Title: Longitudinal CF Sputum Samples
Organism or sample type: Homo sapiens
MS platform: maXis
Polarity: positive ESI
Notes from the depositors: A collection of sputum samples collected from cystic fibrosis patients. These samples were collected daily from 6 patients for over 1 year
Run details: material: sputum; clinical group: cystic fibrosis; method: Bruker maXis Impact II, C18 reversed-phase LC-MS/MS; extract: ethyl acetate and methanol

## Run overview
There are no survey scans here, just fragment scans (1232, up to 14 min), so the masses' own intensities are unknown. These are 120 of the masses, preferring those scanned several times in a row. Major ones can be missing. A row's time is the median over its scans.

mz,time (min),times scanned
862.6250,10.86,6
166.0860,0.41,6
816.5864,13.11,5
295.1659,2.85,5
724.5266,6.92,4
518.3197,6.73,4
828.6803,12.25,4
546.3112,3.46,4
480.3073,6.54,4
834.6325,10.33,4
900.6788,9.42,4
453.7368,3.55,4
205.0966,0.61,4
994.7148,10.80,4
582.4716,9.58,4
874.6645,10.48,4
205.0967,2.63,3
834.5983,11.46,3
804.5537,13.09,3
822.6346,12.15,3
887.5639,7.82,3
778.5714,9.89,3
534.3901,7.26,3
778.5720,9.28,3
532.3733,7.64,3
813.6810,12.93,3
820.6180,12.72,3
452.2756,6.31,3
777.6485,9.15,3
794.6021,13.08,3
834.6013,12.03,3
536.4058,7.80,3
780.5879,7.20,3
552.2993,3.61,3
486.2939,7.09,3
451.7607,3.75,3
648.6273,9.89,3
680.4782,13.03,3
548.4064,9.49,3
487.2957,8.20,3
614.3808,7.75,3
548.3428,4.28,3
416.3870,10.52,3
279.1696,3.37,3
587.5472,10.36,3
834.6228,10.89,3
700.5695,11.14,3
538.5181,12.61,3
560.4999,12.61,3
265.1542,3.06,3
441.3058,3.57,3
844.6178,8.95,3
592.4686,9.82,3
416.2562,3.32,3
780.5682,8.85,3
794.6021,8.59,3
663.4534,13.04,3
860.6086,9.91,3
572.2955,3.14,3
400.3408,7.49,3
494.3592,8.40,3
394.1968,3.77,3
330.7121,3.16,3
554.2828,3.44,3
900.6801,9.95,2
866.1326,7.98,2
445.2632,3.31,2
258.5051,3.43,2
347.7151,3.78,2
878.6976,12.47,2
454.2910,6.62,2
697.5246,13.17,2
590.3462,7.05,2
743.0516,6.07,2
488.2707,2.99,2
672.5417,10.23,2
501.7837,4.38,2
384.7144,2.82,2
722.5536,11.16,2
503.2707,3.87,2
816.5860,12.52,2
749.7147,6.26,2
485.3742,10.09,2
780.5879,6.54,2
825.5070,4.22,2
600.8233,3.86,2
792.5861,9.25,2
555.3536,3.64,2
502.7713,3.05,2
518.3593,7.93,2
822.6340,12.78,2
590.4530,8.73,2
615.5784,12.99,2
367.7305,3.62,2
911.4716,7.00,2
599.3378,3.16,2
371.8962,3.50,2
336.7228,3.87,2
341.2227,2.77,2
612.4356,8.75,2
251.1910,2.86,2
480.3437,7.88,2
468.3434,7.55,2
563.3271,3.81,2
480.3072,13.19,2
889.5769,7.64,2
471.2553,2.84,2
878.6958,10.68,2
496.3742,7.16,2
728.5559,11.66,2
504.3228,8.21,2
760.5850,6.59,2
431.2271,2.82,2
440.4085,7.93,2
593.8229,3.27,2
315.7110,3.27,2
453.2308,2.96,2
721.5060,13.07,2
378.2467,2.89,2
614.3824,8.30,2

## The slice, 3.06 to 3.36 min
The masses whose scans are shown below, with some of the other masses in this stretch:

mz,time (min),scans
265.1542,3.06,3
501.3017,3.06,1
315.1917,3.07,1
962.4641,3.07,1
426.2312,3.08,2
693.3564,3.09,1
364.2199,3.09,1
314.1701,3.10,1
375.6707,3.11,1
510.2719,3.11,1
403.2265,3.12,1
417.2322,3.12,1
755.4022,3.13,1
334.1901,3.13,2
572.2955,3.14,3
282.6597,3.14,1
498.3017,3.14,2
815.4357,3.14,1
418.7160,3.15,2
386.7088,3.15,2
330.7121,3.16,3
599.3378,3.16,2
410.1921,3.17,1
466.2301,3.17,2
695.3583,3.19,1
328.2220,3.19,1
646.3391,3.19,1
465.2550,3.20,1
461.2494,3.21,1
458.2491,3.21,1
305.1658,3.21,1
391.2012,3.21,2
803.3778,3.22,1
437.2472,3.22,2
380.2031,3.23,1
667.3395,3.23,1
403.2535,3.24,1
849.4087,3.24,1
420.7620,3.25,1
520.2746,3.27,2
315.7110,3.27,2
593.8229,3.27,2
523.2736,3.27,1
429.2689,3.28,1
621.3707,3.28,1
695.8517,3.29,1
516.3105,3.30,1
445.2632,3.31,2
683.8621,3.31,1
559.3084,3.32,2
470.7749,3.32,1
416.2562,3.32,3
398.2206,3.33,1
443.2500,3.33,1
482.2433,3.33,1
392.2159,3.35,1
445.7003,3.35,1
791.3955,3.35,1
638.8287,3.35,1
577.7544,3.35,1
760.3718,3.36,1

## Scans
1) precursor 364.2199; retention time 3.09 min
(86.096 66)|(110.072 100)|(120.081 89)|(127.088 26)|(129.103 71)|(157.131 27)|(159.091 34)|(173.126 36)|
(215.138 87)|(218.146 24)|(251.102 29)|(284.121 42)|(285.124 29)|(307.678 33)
Ion formula probably C19H30N3O4+. This scan alone may not settle the call. (p = 0.69)

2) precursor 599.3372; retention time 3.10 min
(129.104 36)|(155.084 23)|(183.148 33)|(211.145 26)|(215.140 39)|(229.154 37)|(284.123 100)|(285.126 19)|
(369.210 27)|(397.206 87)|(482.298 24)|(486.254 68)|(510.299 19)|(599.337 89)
C27H47N6O9+; most likely C27H46N6O9 as [M+H]+. No structure assigned. (p = 0.77)

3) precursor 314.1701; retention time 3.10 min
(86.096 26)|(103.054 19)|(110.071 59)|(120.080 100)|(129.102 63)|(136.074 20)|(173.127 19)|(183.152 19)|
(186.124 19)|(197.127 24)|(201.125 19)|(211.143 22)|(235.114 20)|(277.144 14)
Ion formula probably C14H24N3O5+. The call may need more than this one scan. (p = 0.60).
Chance of each structure for C14H23N3O5 [M+H]+:
- 35% Pro-Pro-Thr, CC(O)C(NC(=O)C1CCCN1C(=O)C1CCCN1)C(=O)O
- 65% other

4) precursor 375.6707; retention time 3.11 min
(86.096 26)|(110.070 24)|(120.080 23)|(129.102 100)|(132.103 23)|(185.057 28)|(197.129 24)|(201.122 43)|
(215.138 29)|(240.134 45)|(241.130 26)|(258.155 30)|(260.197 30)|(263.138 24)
Small ions: 120.080 C8H10N+, 110.070 C5H8N3+, 86.096 C5H12N+.

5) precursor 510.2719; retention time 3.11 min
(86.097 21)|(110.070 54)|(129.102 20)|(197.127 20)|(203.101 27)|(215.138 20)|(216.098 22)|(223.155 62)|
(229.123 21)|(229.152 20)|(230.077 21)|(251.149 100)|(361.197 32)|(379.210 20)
Small ions: 110.070 C5H8N3+.

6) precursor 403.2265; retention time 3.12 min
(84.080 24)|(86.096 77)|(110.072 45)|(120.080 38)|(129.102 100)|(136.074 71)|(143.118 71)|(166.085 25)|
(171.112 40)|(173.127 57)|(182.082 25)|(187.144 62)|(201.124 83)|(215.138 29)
Small ions: 143.118 C7H15N2O+, 129.102 C6H13N2O+, 120.080 C8H10N+, 86.096 C5H12N+, 84.080 C5H10N+.

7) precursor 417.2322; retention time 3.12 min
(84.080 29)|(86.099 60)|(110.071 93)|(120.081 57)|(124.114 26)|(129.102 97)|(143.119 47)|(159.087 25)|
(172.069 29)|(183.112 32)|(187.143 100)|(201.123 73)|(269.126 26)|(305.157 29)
Small ions: 120.081 C8H10N+, 84.080 C5H10N+.

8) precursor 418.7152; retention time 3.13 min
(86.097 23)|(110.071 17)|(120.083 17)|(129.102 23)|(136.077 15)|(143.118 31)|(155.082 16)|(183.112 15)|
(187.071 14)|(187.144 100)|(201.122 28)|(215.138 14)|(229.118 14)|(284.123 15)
Small ions: 129.102 C6H13N2O+, 110.071 C5H8N3+.

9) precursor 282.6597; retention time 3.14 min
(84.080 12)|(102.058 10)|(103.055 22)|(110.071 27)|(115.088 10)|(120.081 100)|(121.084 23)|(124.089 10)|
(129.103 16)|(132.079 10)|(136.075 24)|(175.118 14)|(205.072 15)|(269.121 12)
No annotation.

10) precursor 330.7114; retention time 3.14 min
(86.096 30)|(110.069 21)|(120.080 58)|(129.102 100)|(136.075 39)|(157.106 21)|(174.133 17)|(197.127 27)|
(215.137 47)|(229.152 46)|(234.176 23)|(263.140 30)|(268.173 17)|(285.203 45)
Small ions: 129.102 C6H13N2O+, 120.080 C8H10N+, 86.096 C5H12N+.

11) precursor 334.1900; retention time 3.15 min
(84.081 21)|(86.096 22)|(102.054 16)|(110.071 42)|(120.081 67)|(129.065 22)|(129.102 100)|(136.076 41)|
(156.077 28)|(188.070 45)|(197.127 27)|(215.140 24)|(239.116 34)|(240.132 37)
Small ions: 136.076 C8H10NO+, 129.102 C6H13N2O+, 129.065 C5H9N2O2+, 120.081 C8H10N+, 110.071 C5H8N3+.

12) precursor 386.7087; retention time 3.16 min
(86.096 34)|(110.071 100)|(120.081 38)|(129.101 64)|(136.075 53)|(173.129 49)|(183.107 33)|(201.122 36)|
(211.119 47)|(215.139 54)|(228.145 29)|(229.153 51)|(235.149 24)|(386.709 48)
Small ions: 136.075 C8H10NO+, 120.081 C8H10N+, 86.096 C5H12N+.

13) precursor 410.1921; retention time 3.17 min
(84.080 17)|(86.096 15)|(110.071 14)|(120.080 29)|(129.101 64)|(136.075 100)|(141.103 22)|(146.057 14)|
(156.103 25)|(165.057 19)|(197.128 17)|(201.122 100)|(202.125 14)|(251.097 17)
[M+H]+ of C19H27N3O7; a weak lead is Leu-Asp-Tyr, CC(C)CC(N)C(=O)NC(CC(=O)O)C(=O)NC(Cc1ccc(O)cc1)C(=O)O or something close to it. (p = 0.51) Class: Polypeptides.

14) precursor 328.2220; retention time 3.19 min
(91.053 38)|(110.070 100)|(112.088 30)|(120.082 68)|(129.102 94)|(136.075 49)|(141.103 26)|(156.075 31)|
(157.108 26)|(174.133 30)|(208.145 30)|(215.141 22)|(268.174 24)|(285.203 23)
Ion formula C16H30N3O4+; adduct and structure open. This scan alone may not settle the call.

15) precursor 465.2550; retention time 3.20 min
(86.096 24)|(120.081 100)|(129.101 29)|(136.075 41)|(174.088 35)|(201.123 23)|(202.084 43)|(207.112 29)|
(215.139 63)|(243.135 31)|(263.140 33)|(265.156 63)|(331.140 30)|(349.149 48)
Small ions: 136.075 C8H10NO+, 120.081 C8H10N+, 86.096 C5H12N+.

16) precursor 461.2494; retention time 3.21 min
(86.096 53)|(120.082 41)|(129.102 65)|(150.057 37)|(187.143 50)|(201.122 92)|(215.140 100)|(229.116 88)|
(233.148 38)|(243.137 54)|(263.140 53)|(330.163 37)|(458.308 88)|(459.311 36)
Small ions: 129.102 C6H13N2O+, 86.096 C5H12N+.

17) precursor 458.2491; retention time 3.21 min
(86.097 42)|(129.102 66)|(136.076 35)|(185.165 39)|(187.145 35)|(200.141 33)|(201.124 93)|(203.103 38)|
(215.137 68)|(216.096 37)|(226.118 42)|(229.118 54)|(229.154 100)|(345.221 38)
Small ions: 136.076 C8H10NO+, 86.097 C5H12N+.

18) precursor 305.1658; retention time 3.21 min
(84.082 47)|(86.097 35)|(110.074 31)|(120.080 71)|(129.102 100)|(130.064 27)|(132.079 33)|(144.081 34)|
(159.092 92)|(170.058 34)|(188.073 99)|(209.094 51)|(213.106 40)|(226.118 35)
Small ions: 159.092 C10H11N2+, 144.081 C10H10N+, 129.102 C6H13N2O+, 120.080 C8H10N+, 86.097 C5H12N+.

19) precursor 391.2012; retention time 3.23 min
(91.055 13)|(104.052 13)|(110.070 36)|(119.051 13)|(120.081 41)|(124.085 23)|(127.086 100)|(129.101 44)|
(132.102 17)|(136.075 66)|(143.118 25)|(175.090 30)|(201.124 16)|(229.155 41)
Small ions: 143.118 C7H15N2O+, 132.102 C6H14NO2+, 127.086 C6H11N2O+, 120.081 C8H10N+.

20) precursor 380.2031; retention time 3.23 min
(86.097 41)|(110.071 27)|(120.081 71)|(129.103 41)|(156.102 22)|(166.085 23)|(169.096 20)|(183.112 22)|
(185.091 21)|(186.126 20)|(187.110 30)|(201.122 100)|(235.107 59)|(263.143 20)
Small ions: 156.102 C8H14NO2+, 129.103 C6H13N2O+, 120.081 C8H10N+, 110.071 C5H8N3+, 86.097 C5H12N+.

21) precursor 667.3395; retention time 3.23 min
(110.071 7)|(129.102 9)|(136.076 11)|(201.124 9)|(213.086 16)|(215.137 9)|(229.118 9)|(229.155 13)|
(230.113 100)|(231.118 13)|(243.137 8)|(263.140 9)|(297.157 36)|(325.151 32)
Small ions: 136.076 C8H10NO+, 129.102 C6H13N2O+.

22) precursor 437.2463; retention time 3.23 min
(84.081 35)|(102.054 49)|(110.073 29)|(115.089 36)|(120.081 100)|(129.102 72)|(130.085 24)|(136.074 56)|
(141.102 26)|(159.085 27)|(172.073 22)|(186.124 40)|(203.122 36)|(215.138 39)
Small ions: 141.102 C7H13N2O+, 120.081 C8H10N+, 102.054 C4H8NO2+.

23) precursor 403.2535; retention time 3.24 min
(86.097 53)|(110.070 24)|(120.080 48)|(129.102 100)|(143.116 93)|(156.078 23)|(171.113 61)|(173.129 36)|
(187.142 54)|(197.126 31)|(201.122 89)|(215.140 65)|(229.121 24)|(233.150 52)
C18H35N4O6+; most likely C18H34N4O6 as [M+H]+. No structure assigned. This scan alone may not settle the call. (p = 0.84)

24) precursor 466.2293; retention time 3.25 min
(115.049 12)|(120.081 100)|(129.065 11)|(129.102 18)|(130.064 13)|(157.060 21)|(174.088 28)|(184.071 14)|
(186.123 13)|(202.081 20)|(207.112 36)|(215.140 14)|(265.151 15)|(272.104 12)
C21H32N5O7+; most likely C21H31N5O7 as [M+H]+. No structure assigned. (p = 0.90).
Chance of each structure for C21H31N5O7 [M+H]+:
- 15% CC(C)C(NC(=O)C(Cc1ccccc1)NC(=O)C(CO)NC(=O)C(N)CC(N)=O)C(=O)O (in silico)
- 85% other

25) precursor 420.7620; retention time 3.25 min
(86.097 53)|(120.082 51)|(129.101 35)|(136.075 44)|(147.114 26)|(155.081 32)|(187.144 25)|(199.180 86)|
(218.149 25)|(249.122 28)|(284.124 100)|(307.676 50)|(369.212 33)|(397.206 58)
Small ions: 155.081 C7H11N2O2+.

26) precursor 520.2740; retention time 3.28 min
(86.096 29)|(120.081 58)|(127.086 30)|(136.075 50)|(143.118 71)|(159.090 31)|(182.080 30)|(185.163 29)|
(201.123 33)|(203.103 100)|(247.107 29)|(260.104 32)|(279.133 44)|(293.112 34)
Ion formula probably C25H38N5O7+. This scan alone may not settle the call. (p = 0.69)

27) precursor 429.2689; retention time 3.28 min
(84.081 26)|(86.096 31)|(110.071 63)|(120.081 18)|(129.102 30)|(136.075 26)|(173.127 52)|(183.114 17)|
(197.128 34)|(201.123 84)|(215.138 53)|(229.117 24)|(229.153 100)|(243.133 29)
Ion formula probably C20H37N4O6+. (p = 0.56)

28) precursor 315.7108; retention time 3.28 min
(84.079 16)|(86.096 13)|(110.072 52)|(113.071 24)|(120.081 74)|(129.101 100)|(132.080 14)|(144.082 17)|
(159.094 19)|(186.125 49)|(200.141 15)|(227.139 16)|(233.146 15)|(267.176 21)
Small ions: 113.071 C5H9N2O+, 86.096 C5H12N+.

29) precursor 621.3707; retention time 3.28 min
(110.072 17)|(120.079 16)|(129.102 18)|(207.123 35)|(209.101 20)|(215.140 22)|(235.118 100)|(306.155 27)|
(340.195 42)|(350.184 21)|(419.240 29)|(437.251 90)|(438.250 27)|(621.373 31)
C29H49N8O7+; most likely C29H48N8O7 as [M+H]+. No structure assigned. (p = 0.91) Class: Polypeptides.

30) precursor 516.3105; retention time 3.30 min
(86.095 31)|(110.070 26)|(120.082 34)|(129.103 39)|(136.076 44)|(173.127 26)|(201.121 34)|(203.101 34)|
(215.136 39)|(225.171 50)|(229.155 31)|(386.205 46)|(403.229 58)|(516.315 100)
Small ions: 136.076 C8H10NO+.

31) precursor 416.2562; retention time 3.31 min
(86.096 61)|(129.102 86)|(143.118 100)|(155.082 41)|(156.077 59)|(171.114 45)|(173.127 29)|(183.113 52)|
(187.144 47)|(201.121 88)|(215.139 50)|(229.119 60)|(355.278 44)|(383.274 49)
Small ions: 143.118 C7H15N2O+, 86.096 C5H12N+.

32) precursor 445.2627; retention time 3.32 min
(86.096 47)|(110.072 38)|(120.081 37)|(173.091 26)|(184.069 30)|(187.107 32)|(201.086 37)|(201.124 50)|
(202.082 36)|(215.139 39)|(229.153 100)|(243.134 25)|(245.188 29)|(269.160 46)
Ion formula probably C20H37N4O7+. This scan alone may not settle the call. (p = 0.69)

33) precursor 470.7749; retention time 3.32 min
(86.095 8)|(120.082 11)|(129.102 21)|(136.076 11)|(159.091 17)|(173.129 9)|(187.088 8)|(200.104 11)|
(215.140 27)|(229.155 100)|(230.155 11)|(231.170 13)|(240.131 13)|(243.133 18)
Small ions: 159.091 C10H11N2+, 136.076 C8H10NO+, 129.102 C6H13N2O+.

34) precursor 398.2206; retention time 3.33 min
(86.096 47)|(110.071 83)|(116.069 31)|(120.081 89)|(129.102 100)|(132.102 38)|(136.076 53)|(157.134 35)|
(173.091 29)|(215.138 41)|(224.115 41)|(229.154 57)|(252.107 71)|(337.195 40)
Small ions: 136.076 C8H10NO+, 132.102 C6H14NO2+, 129.102 C6H13N2O+, 110.071 C5H8N3+, 86.096 C5H12N+.

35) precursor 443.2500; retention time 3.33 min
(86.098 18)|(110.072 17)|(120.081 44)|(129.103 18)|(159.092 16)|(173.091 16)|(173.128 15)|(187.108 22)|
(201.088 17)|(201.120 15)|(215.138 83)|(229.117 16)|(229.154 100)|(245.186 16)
Small ions: 173.091 C7H13N2O3+, 120.081 C8H10N+.

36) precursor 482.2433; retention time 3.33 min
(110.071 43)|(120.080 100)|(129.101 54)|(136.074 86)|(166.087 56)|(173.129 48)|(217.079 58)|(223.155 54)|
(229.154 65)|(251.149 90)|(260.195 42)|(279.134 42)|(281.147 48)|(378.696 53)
Small ions: 120.080 C8H10N+.

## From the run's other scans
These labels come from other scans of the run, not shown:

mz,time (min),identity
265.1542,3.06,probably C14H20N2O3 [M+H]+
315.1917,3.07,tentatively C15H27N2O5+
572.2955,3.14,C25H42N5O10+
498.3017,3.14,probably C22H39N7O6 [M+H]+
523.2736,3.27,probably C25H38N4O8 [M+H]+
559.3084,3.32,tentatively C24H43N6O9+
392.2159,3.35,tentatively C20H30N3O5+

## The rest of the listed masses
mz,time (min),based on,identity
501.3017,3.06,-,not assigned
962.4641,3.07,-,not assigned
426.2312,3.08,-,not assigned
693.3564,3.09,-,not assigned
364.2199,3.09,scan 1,tentatively C19H30N3O4+
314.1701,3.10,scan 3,tentatively C14H24N3O5+
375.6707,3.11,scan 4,not assigned
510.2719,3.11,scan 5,not assigned
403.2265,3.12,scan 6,not assigned
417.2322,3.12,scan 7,not assigned
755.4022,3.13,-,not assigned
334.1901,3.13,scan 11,not assigned
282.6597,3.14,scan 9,not assigned
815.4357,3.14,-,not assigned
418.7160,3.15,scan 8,not assigned
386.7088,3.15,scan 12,not assigned
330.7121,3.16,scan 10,not assigned
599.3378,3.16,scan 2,probably C27H46N6O9 [M+H]+
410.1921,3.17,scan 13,"tentatively Leu-Asp-Tyr or an isomer, C19H27N3O7 [M+H]+"
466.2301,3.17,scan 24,probably C21H31N5O7 [M+H]+
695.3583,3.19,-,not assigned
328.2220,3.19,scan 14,probably C16H30N3O4+
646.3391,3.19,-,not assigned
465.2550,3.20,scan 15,not assigned
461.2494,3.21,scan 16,not assigned
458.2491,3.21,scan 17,not assigned
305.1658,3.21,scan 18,not assigned
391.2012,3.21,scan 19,not assigned
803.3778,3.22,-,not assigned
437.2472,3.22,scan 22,not assigned
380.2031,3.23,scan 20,not assigned
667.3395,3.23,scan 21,not assigned
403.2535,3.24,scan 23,probably C18H34N4O6 [M+H]+
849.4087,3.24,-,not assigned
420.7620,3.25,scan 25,not assigned
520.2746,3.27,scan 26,tentatively C25H38N5O7+
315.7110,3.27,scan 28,not assigned
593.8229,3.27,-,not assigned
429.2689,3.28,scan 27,tentatively C20H37N4O6+
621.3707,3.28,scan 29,probably C29H48N8O7 [M+H]+
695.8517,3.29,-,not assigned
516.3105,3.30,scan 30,not assigned
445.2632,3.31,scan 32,tentatively C20H37N4O7+
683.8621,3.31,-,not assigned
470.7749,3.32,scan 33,not assigned
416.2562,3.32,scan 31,not assigned
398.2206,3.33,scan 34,not assigned
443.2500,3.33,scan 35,not assigned
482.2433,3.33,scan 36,not assigned
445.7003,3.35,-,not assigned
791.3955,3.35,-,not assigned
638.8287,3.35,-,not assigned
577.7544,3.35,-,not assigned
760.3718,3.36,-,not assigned